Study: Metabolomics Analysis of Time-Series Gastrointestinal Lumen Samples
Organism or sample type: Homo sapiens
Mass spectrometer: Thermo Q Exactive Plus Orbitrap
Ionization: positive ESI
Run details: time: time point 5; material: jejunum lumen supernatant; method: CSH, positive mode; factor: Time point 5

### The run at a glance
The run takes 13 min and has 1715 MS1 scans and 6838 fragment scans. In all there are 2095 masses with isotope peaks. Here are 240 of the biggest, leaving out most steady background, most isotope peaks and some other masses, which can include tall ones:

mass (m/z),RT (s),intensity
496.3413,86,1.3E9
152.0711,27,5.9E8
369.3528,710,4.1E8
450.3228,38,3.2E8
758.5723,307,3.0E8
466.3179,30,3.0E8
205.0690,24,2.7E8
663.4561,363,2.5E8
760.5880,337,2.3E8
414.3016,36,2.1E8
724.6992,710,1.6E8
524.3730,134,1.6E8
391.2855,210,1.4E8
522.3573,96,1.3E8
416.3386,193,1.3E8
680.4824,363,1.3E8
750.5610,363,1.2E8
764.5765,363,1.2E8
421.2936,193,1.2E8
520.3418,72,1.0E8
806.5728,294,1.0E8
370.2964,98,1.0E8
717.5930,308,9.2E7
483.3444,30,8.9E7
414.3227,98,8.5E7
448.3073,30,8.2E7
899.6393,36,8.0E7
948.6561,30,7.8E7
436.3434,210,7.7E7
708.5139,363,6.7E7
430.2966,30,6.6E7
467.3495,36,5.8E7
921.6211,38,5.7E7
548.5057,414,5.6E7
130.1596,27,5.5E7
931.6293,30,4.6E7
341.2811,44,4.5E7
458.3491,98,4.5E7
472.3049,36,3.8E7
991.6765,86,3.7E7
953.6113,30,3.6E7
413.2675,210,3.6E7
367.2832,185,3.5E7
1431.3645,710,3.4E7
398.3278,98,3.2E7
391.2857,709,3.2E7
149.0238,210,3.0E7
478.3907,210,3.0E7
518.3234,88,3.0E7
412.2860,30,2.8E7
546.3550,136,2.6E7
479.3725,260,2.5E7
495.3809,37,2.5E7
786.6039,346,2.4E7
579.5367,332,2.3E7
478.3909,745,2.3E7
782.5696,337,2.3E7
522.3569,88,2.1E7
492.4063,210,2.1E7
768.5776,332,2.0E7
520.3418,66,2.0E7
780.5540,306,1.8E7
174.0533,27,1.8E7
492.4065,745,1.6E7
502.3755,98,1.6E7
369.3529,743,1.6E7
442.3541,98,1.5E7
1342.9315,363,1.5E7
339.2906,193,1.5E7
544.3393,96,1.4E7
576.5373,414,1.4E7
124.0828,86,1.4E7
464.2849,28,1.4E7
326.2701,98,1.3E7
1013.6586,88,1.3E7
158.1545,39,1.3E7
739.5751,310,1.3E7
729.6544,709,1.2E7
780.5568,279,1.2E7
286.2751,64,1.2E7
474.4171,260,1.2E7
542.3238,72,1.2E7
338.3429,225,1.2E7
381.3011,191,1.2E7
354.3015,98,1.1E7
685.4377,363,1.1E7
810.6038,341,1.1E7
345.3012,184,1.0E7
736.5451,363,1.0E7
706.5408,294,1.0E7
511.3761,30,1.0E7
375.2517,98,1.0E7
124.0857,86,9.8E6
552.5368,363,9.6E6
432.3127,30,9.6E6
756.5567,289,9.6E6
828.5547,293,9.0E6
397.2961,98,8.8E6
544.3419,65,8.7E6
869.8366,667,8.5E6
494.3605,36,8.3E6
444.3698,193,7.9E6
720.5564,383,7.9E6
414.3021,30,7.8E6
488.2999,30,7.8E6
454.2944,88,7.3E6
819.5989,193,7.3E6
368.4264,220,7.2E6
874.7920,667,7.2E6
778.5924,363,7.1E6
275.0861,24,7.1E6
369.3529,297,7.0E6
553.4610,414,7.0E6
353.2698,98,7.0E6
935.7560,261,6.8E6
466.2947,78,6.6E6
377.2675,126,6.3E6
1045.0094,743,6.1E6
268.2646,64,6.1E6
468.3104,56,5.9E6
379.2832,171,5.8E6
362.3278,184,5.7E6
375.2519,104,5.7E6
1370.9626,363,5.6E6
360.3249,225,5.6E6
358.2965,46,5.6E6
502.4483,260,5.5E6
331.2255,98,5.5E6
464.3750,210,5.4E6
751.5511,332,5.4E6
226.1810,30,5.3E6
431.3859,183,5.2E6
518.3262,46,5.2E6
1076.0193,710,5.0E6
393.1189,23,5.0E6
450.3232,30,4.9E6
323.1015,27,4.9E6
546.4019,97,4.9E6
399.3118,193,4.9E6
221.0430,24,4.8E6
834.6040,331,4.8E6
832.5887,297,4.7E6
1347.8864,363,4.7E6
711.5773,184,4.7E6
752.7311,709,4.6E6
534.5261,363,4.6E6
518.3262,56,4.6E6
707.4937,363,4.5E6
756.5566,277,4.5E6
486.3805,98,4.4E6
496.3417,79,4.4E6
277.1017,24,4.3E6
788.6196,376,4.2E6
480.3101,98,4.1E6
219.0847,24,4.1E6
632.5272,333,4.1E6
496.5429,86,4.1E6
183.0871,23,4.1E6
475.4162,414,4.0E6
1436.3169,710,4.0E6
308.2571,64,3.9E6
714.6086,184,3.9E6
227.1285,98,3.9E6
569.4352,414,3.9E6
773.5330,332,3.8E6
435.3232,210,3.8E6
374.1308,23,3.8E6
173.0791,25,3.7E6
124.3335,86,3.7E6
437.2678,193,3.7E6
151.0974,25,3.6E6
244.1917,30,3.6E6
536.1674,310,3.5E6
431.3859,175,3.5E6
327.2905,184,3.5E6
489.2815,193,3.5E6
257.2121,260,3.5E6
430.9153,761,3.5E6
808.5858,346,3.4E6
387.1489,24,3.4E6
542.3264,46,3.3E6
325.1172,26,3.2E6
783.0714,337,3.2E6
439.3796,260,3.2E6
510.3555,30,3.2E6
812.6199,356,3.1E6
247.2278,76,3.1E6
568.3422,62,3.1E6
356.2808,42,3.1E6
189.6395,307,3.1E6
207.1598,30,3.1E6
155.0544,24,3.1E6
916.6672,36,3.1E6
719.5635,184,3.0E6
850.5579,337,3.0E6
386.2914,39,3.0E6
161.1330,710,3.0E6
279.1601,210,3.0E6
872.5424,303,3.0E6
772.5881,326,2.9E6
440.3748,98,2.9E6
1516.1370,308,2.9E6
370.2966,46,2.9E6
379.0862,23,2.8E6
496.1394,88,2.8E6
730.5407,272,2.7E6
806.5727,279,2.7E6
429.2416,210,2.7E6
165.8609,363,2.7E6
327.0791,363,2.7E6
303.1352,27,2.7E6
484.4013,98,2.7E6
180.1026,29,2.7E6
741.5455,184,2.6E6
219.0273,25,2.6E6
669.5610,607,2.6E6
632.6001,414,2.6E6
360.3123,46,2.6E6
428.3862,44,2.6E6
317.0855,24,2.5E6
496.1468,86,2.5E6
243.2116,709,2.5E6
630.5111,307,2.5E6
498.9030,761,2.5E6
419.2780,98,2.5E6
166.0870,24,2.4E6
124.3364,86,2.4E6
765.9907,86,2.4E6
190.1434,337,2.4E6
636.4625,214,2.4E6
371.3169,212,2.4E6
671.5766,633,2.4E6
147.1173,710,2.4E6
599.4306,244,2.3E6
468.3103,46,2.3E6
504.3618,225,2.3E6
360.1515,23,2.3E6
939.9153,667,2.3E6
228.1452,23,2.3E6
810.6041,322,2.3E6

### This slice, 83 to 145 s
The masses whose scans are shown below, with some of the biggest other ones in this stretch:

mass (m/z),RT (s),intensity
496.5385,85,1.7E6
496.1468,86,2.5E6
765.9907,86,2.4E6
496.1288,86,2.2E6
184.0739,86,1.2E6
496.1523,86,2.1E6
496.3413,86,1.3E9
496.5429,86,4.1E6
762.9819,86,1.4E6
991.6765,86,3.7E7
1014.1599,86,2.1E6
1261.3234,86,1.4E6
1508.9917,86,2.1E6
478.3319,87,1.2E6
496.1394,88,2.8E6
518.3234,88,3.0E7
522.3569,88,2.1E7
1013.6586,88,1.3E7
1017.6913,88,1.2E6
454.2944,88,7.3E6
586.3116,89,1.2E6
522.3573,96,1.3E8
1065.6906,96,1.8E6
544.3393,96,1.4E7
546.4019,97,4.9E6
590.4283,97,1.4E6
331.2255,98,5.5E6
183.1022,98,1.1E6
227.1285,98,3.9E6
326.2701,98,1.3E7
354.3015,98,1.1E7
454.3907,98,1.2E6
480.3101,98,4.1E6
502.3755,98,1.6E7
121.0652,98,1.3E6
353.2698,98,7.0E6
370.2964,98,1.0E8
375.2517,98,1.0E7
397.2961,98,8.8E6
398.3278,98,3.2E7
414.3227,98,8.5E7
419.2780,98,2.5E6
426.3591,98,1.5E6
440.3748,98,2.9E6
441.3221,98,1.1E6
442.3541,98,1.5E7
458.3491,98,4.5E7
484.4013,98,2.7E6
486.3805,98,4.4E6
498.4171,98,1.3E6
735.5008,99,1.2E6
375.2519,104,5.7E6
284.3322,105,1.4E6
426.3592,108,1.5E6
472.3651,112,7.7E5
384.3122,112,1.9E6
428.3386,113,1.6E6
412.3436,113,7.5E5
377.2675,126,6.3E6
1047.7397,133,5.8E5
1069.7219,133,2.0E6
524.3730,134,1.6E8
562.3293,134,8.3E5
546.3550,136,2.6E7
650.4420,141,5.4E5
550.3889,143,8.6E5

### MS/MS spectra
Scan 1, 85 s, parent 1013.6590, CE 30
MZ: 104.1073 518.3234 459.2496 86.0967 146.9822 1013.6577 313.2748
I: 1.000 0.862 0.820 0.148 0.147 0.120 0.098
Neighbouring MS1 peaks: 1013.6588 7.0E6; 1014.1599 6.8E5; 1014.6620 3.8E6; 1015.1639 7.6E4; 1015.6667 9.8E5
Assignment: The ion is C48H100N2NaO14P2+. (p = 0.99).
Assigned peaks:
- m/z 86.0967 C5H12N+
- m/z 104.1073 C5H14NO+
- m/z 146.9822 C2H5NaO4P+
- m/z 518.3234 C24H50NNaO7P+
- m/z 1013.6577 precursor

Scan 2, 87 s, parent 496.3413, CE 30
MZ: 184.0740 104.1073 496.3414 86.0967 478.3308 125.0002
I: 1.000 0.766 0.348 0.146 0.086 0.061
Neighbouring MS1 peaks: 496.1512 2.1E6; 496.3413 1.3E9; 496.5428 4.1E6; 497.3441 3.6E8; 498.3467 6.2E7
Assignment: LPC 16:0, C24H50NO7P, [M+H]+; lysophosphatidylcholine by its class-specific fragments.
Assigned peaks:
- m/z 86.0967 C5H12N+
- m/z 104.1073 C5H14NO+
- m/z 125.0002 C2H6O4P+
- m/z 184.0740 C5H15NO4P+
- m/z 478.3308 C24H49NO6P+
- m/z 496.3414 precursor

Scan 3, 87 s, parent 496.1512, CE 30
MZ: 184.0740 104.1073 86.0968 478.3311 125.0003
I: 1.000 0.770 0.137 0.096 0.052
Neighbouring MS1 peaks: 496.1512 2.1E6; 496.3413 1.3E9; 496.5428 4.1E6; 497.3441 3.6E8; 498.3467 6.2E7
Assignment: Tentative formulas, best first: C24H28NNaO7P+ 0.55. The first would be C24H28NO7P as [M+Na]+. Assuming C24H28NNaO7P+: assigned product ions: 104.1073 C5H14NO+, 86.0968 C5H12N+. The spectrum may be mixed.

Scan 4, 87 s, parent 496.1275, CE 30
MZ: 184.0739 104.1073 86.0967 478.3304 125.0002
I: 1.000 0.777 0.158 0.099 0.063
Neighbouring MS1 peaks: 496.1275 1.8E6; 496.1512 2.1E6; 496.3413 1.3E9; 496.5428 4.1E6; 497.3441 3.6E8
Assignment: Small ions: 104.1073 C5H14NO+, 86.0967 C5H12N+. The spectrum may be mixed.

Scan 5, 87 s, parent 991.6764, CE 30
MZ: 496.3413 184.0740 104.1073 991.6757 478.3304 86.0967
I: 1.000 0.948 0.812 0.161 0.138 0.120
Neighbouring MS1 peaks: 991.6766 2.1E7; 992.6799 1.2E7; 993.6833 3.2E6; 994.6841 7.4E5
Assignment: Appears at about the same time as scan 2, and the two masses fit one molecule, C24H50NO7P, as [M+H]+ there and [2M+H]+ here. That would make the ion C48H101N2O14P2+.
Assigned peaks:
- m/z 86.0967 C5H12N+
- m/z 104.1073 C5H14NO+
- m/z 184.0740 C5H15NO4P+
- m/z 478.3304 C24H49NO6P+
- m/z 496.3413 C24H51NO7P+
- m/z 991.6757 precursor

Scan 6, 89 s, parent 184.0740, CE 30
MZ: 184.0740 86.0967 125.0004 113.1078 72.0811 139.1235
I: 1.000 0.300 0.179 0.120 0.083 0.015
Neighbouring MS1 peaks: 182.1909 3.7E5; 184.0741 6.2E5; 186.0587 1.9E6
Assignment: Comes out with scan 2, whose fragments include this mass, so it may be a piece formed before the scan. From this scan alone: The ion is C5H15NO4P+. Possibly formed in the source. (p = 1.00).
Assigned peaks:
- m/z 72.0811 C4H10N+
- m/z 86.0967 C5H12N+
- m/z 125.0004 C2H6O4P+
- m/z 184.0740 precursor

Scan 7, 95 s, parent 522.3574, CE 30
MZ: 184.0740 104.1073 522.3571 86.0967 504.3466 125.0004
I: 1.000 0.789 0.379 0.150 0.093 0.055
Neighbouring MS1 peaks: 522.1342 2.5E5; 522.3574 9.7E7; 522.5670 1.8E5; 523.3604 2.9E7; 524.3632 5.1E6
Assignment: Fragments are those of a lysophosphatidylcholine. Mass fits LPC 18:1, C26H52NO7P, as [M+H]+.
Assigned peaks:
- m/z 86.0967 C5H12N+
- m/z 104.1073 C5H14NO+
- m/z 125.0004 C2H6O4P+
- m/z 184.0740 C5H15NO4P+
- m/z 504.3466 C26H51NO6P+
- m/z 522.3571 precursor

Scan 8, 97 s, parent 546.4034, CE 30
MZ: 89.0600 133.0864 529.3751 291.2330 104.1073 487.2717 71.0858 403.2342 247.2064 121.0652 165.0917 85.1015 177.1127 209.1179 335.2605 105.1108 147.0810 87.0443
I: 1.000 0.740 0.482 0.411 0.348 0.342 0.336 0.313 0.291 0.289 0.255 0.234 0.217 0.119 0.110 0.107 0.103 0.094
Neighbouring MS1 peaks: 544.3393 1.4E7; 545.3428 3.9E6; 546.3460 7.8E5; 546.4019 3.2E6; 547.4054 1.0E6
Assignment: The ion is C29H56NO8+. (p = 1.00). Likely class: Benzene and substituted derivatives.
Assigned peaks:
- m/z 71.0858 C5H11+
- m/z 85.1015 C6H13+
- m/z 87.0443 C4H7O2+
- m/z 121.0652 C8H9O+
- m/z 147.0810 C10H11O+
- m/z 165.0917 C10H13O2+
- m/z 209.1179 C12H17O3+
- m/z 247.2064 C17H27O+
- m/z 291.2330 C19H31O2+
- m/z 403.2342 C20H35O8+
- m/z 529.3751 C29H53O8+

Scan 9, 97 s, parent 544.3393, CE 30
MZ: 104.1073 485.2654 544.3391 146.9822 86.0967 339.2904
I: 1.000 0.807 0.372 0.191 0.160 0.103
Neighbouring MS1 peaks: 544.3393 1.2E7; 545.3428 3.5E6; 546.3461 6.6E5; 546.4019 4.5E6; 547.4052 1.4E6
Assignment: Appears at about the same time as scan 7, and the two masses fit one molecule, C26H52NO7P, as [M+H]+ there and [M+Na]+ here. C26H52NO7P, seen as [M+Na]+: LPC 18:1.
Assigned peaks:
- m/z 86.0967 C5H12N+
- m/z 104.1073 C5H14NO+
- m/z 146.9822 C2H5NaO4P+
- m/z 339.2904 C21H39O3+
- m/z 544.3391 precursor

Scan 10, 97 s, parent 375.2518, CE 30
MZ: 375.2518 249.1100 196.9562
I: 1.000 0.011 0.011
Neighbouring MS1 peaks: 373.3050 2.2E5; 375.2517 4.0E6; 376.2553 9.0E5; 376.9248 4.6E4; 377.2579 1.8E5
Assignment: Likely formula C21H36O4 ([M+Na]+, ion C21H36NaO4+). Another ion of the same compound would help confirm this. (p = 0.93).
Assigned peaks:
- m/z 249.1100 C12H18NaO4+
- m/z 375.2518 precursor

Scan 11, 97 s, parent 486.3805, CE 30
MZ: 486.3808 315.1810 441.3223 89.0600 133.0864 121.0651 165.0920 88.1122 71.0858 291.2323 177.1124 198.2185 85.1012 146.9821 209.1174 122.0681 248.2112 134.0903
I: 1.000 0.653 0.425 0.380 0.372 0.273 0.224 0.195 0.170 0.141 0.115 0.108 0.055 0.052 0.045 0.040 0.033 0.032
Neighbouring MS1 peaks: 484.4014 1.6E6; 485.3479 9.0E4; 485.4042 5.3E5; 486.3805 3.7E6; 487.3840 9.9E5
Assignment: The ion is C27H52NO6+. (p = 0.94).
Assigned peaks:
- m/z 71.0858 C5H11+
- m/z 85.1012 C6H13+
- m/z 121.0651 C8H9O+
- m/z 165.0920 C10H13O2+
- m/z 209.1174 C12H17O3+
- m/z 315.1810 C16H27O6+
- m/z 441.3223 C25H45O6+
- m/z 486.3808 precursor

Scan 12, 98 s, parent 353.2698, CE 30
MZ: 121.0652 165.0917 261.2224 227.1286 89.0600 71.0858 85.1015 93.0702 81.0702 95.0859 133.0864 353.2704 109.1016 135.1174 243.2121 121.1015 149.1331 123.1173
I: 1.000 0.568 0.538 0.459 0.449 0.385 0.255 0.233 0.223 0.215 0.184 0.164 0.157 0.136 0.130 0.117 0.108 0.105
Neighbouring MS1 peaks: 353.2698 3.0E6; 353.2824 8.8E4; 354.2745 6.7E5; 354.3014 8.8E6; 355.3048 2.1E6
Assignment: Elutes with scan 10, and the two masses fit one molecule, C21H36O4, as [M+Na]+ there and [M+H]+ here. So this ion is probably C21H37O4+.
Ranked candidates for C21H36O4 [M+H]+:
- 0.19 2-[2-[2-(4-nonylphenoxy)ethoxy]ethoxy]ethanol, CCCCCCCCCc1ccc(OCCOCCOCCO)cc1
- 0.07 CCCCCCC(C)(C)c1ccc(OCCOCCOCCO)cc1
- 0.74 none of these
Assigned peaks:
- m/z 71.0858 C5H11+
- m/z 81.0702 C6H9+
- m/z 85.1015 C6H13+
- m/z 93.0702 C7H9+
- m/z 95.0859 C7H11+
- m/z 109.1016 C8H13+
- m/z 121.0652 C8H9O+
- m/z 121.1015 C9H13+
- m/z 123.1173 C9H15+
- m/z 135.1174 C10H15+
- m/z 149.1331 C11H17+
- m/z 165.0917 C10H13O2+
- m/z 227.1286 C12H19O4+
- m/z 243.2121 C18H27+
- m/z 261.2224 C18H29O+
- m/z 353.2704 precursor

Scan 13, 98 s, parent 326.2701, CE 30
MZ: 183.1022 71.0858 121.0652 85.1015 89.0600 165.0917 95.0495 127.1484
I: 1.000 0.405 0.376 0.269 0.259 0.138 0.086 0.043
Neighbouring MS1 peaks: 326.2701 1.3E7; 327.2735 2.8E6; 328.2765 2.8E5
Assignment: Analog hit: MG 18:3 | [M+NH4]+ | delta -44.0262 | -C2H4O. That gives C19H32O3 ([M+NH4]+). The scaffold is a hypothesis.
Assigned peaks:
- m/z 71.0858 C5H11+
- m/z 85.1015 C6H13+
- m/z 95.0495 C6H7O+
- m/z 121.0652 C8H9O+
- m/z 165.0917 C10H13O2+
- m/z 183.1022 C10H15O3+

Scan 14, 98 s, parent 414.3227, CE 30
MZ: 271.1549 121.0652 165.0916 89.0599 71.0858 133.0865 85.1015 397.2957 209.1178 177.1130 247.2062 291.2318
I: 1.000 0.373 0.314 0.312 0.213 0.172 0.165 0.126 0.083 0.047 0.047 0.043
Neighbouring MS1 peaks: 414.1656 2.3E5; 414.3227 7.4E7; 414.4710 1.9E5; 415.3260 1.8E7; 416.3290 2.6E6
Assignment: The ion is C23H44NO5+. (p = 1.00).
Assigned peaks:
- m/z 71.0858 C5H11+
- m/z 85.1015 C6H13+
- m/z 121.0652 C8H9O+
- m/z 165.0916 C10H13O2+
- m/z 209.1178 C12H17O3+
- m/z 271.1549 C14H23O5+
- m/z 397.2957 C23H41O5+

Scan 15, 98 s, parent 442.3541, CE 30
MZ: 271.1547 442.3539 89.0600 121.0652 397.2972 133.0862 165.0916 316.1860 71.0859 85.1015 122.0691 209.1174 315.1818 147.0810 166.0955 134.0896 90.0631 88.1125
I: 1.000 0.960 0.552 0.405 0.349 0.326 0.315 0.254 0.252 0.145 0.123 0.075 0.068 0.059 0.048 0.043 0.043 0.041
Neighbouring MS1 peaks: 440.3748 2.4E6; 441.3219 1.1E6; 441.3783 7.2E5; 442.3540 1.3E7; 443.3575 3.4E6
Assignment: The ion is C25H48NO5+. (p = 0.96).
Assigned peaks:
- m/z 71.0859 C5H11+
- m/z 85.1015 C6H13+
- m/z 121.0652 C8H9O+
- m/z 147.0810 C10H11O+
- m/z 165.0916 C10H13O2+
- m/z 209.1174 C12H17O3+
- m/z 271.1547 C14H23O5+
- m/z 397.2972 C23H41O5+
- m/z 442.3539 precursor

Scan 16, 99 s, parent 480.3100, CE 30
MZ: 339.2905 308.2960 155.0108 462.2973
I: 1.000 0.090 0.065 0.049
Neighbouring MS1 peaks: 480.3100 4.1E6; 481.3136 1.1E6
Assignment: The ion is C25H47KNO5+. Another ion of the same compound would help confirm this. (p = 0.94).
Assigned peaks:
- m/z 155.0108 C5H8KO3+
- m/z 308.2960 C20H38NO+
- m/z 339.2905 C21H39O3+

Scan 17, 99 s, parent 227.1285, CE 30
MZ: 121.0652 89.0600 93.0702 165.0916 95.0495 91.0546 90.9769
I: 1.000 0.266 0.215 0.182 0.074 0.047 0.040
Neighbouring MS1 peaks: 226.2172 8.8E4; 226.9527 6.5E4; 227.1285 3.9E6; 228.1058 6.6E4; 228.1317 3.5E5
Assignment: The ion is C12H19O4+. (p = 1.00).
Assigned peaks:
- m/z 89.0600 C4H9O2+
- m/z 91.0546 C7H7+
- m/z 93.0702 C7H9+
- m/z 95.0495 C6H7O+
- m/z 121.0652 C8H9O+
- m/z 165.0916 C10H13O2+

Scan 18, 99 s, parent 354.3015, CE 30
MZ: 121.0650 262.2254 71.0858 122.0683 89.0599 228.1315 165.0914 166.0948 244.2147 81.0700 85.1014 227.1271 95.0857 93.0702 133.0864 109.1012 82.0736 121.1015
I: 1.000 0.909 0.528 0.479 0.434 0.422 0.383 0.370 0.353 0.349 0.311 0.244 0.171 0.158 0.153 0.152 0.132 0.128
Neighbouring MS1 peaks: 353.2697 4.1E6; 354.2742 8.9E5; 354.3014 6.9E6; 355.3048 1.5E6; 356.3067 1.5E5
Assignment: Likely formula C21H36O3 ([M+NH4]+, ion C21H40NO3+). (p = 0.89).
Assigned peaks:
- m/z 71.0858 C5H11+
- m/z 81.0700 C6H9+
- m/z 85.1014 C6H13+
- m/z 93.0702 C7H9+
- m/z 95.0857 C7H11+
- m/z 109.1012 C8H13+
- m/z 121.0650 C8H9O+
- m/z 121.1015 C9H13+
- m/z 165.0914 C10H13O2+

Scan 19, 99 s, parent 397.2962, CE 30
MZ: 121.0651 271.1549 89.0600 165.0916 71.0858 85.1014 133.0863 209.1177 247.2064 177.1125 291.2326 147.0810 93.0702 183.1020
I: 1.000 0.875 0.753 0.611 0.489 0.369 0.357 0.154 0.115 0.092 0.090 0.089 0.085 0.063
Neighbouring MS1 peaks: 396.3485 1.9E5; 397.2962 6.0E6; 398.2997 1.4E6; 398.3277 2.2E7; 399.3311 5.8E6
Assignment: Appears at about the same time as scan 14, and together they fit one molecule, C23H40O5, as [M+NH4]+ there and [M+H]+ here. That would make the ion C23H41O5+.
Assigned peaks:
- m/z 71.0858 C5H11+
- m/z 85.1014 C6H13+
- m/z 93.0702 C7H9+
- m/z 121.0651 C8H9O+
- m/z 147.0810 C10H11O+
- m/z 165.0916 C10H13O2+
- m/z 183.1020 C10H15O3+
- m/z 209.1177 C12H17O3+
- m/z 247.2064 C17H27O+
- m/z 271.1549 C14H23O5+
- m/z 291.2326 C19H31O2+

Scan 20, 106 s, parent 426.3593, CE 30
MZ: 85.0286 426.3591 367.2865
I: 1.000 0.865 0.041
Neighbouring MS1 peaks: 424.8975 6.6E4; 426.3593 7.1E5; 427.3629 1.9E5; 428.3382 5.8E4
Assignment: acylcarnitine; CAR 18:1; C25H47NO4; [M+H]+. Double-bond position and branching are not determined.
Assigned peaks:
- m/z 85.0286 C4H5O2+
- m/z 367.2865 C22H39O4+
- m/z 426.3591 precursor

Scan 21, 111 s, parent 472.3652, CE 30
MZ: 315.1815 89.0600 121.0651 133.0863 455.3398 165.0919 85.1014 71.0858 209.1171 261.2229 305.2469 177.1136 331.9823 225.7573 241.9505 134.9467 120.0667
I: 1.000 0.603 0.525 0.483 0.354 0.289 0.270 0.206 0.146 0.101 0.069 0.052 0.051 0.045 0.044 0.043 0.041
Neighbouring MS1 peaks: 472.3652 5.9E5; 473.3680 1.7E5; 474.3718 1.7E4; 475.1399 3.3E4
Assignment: Likely formula C26H46O6 ([M+NH4]+, ion C26H50NO6+). (p = 1.00). Likely class: Benzene and substituted derivatives.
Ranked candidates for C26H46O6 [M+NH4]+:
- 0.07 CCCCCCCC(C)(C)c1ccc(OCCOCCOCCOCCOCCO)cc1 (in silico)
- 0.06 CCCCCCCCCCc1ccc(OCCOCCOCCOCCOCCO)cc1 (in silico)
- 0.87 none of these
Assigned peaks:
- m/z 71.0858 C5H11+
- m/z 85.1014 C6H13+
- m/z 121.0651 C8H9O+
- m/z 165.0919 C10H13O2+
- m/z 209.1171 C12H17O3+
- m/z 315.1815 C16H27O6+

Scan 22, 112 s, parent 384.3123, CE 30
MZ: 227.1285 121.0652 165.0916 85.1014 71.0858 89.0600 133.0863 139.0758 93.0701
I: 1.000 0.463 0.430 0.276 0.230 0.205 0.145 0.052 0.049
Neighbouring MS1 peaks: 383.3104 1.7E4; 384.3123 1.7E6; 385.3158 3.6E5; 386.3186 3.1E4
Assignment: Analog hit: MG 18:3 | [M+NH4]+ | delta +14.0157 | +CH2. So [M+NH4]+ of C22H38O4. Suggests one more CH2 (methylated form or homolog). The formula is firmer than the structure.
Assigned peaks:
- m/z 71.0858 C5H11+
- m/z 85.1014 C6H13+
- m/z 93.0701 C7H9+
- m/z 121.0652 C8H9O+
- m/z 139.0758 C8H11O2+
- m/z 165.0916 C10H13O2+
- m/z 227.1285 C12H19O4+

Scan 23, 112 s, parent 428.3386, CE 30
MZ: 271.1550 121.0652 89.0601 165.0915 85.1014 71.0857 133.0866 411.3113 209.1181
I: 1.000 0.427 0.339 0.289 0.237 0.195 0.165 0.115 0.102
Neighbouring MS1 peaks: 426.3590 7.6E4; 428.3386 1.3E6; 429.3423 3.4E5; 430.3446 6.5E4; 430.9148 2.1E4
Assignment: Likely formula C24H42O5 ([M+NH4]+, ion C24H46NO5+). (p = 1.00).
Assigned peaks:
- m/z 71.0857 C5H11+
- m/z 85.1014 C6H13+
- m/z 121.0652 C8H9O+
- m/z 165.0915 C10H13O2+
- m/z 209.1181 C12H17O3+
- m/z 271.1550 C14H23O5+
- m/z 411.3113 C24H43O5+

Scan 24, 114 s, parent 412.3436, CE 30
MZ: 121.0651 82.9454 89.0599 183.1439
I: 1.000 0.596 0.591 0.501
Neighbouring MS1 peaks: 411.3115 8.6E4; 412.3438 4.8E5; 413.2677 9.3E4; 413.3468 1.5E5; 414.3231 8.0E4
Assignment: The ion is C24H46NO4+. (p = 0.93).
Assigned peaks:
- m/z 121.0651 C8H9O+

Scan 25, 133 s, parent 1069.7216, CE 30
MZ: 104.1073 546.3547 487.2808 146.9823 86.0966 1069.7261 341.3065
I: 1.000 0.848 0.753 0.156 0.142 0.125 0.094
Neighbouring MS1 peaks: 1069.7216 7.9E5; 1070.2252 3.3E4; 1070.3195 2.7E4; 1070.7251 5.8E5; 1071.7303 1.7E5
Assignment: The ion is C52H108N2NaO14P2+. (p = 0.99). Likely class: Glycerophospholipids.
Assigned peaks:
- m/z 86.0966 C5H12N+
- m/z 104.1073 C5H14NO+
- m/z 146.9823 C2H5NaO4P+
- m/z 1069.7261 precursor

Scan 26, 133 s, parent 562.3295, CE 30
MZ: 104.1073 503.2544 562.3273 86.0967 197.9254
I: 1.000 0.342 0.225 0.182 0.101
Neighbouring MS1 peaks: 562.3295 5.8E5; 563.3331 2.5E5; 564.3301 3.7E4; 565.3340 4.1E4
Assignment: A weak lead: LPC 18:0, C26H54NO7P, [M+K]+. (p = 0.56).
Assigned peaks:
- m/z 86.0967 C5H12N+
- m/z 104.1073 C5H14NO+
- m/z 503.2544 C23H45KO7P+
- m/z 562.3273 precursor

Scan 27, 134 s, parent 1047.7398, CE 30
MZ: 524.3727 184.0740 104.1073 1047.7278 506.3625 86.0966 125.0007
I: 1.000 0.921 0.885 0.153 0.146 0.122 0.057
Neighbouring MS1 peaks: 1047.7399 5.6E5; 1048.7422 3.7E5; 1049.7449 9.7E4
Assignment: Comes out with scan 26, and the two masses fit one molecule, C26H54NO7P, as [M+K]+ there and [2M+H]+ here. That would make the ion C52H109N2O14P2+.
Assigned peaks:
- m/z 86.0966 C5H12N+
- m/z 104.1073 C5H14NO+
- m/z 125.0007 C2H6O4P+
- m/z 184.0740 C5H15NO4P+
- m/z 506.3625 C26H53NO6P+
- m/z 1047.7278 precursor

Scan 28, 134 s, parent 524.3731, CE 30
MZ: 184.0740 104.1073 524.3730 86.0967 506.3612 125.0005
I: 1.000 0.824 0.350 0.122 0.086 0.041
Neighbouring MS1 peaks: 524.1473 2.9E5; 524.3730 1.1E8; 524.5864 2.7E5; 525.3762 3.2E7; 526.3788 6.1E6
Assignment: Appears at about the same time as scan 26, and together they fit one molecule, C26H54NO7P, as [M+K]+ there and [M+H]+ here. Level 3: LPC 18:0 | C26H54NO7P | [M+H]+.
Assigned peaks:
- m/z 86.0967 C5H12N+
- m/z 104.1073 C5H14NO+
- m/z 125.0005 C2H6O4P+
- m/z 184.0740 C5H15NO4P+
- m/z 506.3612 C26H53NO6P+
- m/z 524.3730 precursor

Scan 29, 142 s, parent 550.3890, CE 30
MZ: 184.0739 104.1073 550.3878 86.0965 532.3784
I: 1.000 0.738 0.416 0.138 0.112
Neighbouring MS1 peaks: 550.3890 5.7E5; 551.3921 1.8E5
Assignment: [M+H]+ of LPC 20:1, C28H56NO7P (rule-based lipid annotation).
Assigned peaks:
- m/z 86.0965 C5H12N+
- m/z 104.1073 C5H14NO+
- m/z 184.0739 C5H15NO4P+
- m/z 532.3784 C28H55NO6P+
- m/z 550.3878 precursor

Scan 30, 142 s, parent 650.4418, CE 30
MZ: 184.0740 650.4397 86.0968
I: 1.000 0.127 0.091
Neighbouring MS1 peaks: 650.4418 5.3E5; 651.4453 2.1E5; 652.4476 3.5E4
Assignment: A weak lead: PC 25:1;O, C33H65NO9P, [M]+. (p = 0.70).
Assigned peaks:
- m/z 86.0968 C5H12N+
- m/z 184.0740 C5H15NO4P+
- m/z 650.4397 precursor

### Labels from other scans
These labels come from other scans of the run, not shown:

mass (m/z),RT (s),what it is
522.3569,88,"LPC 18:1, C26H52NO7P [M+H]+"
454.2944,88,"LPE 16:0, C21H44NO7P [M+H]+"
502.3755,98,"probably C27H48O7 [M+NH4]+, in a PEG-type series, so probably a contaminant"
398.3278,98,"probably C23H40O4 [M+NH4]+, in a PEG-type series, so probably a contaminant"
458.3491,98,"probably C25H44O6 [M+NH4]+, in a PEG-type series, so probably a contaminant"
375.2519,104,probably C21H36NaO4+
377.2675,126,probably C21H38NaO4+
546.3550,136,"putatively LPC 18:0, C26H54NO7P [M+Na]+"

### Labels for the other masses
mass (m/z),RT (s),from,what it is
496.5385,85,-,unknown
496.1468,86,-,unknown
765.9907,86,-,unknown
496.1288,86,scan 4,unknown
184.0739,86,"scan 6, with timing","C5H15NO4P+, probably an in-source fragment of the molecule that gives 496.3413 (LPC 16:0)"
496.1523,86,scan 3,unknown
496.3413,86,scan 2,"LPC 16:0, C24H50NO7P [M+H]+"
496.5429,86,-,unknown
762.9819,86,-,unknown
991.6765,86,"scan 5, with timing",probably [2M+H]+ of the molecule that gives 496.3413 (LPC 16:0)
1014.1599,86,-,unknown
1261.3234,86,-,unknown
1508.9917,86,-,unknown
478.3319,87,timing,probably [M+H-H2O]+ of the molecule that gives 496.3413 (LPC 16:0)
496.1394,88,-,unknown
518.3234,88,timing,probably [M+Na]+ of the molecule that gives 496.3413 (LPC 16:0)
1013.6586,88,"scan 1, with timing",probably [2M+Na]+ of the molecule that gives 496.3413 (LPC 16:0)
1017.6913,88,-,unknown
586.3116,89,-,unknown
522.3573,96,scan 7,"LPC 18:1, C26H52NO7P [M+H]+"
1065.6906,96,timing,probably [2M+Na]+ of the molecule that gives 522.3573 (LPC 18:1)
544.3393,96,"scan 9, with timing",probably [M+Na]+ of the molecule that gives 522.3573 (LPC 18:1)
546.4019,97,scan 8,"C29H56NO8+, in a PEG-type series, so probably a contaminant"
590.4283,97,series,"likely a PEG-type polymer or detergent, in a series 44.026 Da apart in neutral mass"
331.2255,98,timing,"probably [M+Na]+ of the molecule that gives 326.2701 (C19H32O3), in a PEG-type series, so probably a contaminant"
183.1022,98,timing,"probably an in-source fragment of the molecule that gives 326.2701 (C19H32O3), in a PEG-type series, so probably a contaminant"
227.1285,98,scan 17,C12H19O4+
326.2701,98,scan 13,"probably C19H32O3 [M+NH4]+, in a PEG-type series, so probably a contaminant"
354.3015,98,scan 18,"probably C21H36O3 [M+NH4]+, in a PEG-type series, so probably a contaminant"
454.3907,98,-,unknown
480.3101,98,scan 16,probably C25H47KNO5+
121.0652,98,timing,"probably an in-source fragment of the molecule that gives 326.2701 (C19H32O3), in a PEG-type series, so probably a contaminant"
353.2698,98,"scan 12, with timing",probably [M+H]+ of the molecule that gives 375.2517 (C21H36O4)
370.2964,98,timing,probably [M+NH4]+ of the molecule that gives 375.2517 (C21H36O4)
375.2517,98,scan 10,probably C21H36O4 [M+Na]+
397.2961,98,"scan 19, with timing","probably [M+H]+ of the molecule that gives 414.3227 (C23H40O5), in a PEG-type series, so probably a contaminant"
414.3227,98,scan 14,"C23H44NO5+, which with 397.2961 and 419.2780 fits [M+NH4]+ of C23H40O5, in a PEG-type series, so probably a contaminant"
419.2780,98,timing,"probably [M+Na]+ of the molecule that gives 414.3227 (C23H40O5), in a PEG-type series, so probably a contaminant"
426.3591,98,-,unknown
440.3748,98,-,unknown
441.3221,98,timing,"probably [M+H]+ of the molecule that gives 458.3491 (C25H44O6), in a PEG-type series, so probably a contaminant"
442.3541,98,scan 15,"C25H48NO5+, in a PEG-type series, so probably a contaminant"
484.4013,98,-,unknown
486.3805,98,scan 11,"C27H52NO6+, in a PEG-type series, so probably a contaminant"
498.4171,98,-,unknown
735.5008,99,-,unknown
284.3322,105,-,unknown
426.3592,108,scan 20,"CAR 18:1, C25H47NO4 [M+H]+"
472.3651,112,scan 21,"probably C26H46O6 [M+NH4]+, in a PEG-type series, so probably a contaminant"
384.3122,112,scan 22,"probably C22H38O4 [M+NH4]+, in a PEG-type series, so probably a contaminant"
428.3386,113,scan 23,"probably C24H42O5 [M+NH4]+, in a PEG-type series, so probably a contaminant"
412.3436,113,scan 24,C24H46NO4+
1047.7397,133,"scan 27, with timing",probably [2M+H]+ of the molecule that gives 524.3730 (LPC 18:0)
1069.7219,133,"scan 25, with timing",probably [2M+Na]+ of the molecule that gives 524.3730 (LPC 18:0)
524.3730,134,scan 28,"LPC 18:0, C26H54NO7P [M+H]+"
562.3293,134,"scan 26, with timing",probably [M+K]+ of the molecule that gives 524.3730 (LPC 18:0)
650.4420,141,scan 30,"tentatively PC 25:1;O, C33H65NO9P [M]+"
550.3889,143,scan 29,"LPC 20:1, C28H56NO7P [M+H]+"

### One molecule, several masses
- At 86 s, 6 masses probably come from one molecule, LPC 16:0 (C24H50NO7P): 496.3413 [M+H]+, 518.3234 [M+Na]+, 478.3319 [M+H-H2O]+, 991.6765 [2M+H]+, 1013.6586 [2M+Na]+ and 184.0739 fragment.
- At 96 s, 3 masses probably come from one molecule, LPC 18:1 (C26H52NO7P): 522.3573 [M+H]+, 544.3393 [M+Na]+ and 1065.6906 [2M+Na]+.
- At 98 s, 4 masses probably come from one molecule, C19H32O3, in a PEG-type series, so probably a contaminant: 326.2701 [M+NH4]+, 331.2255 [M+Na]+, 121.0652 fragment and 183.1022 fragment.
- At 98 s, 3 masses probably come from one molecule, C21H36O4: 375.2517 [M+Na]+, 353.2698 [M+H]+ and 370.2964 [M+NH4]+.
- At 98 s, 2 masses probably come from one molecule, C25H44O6, in a PEG-type series, so probably a contaminant: 458.3491 [M+NH4]+ and 441.3221 [M+H]+.
- At 98 s, 3 masses probably come from one molecule, C23H40O5, in a PEG-type series, so probably a contaminant: 414.3227 [M+NH4]+, 397.2961 [M+H]+ and 419.2780 [M+Na]+.
- At 134 s, 4 masses probably come from one molecule, LPC 18:0 (C26H54NO7P): 524.3730 [M+H]+, 562.3293 [M+K]+, 1047.7397 [2M+H]+ and 1069.7219 [2M+Na]+.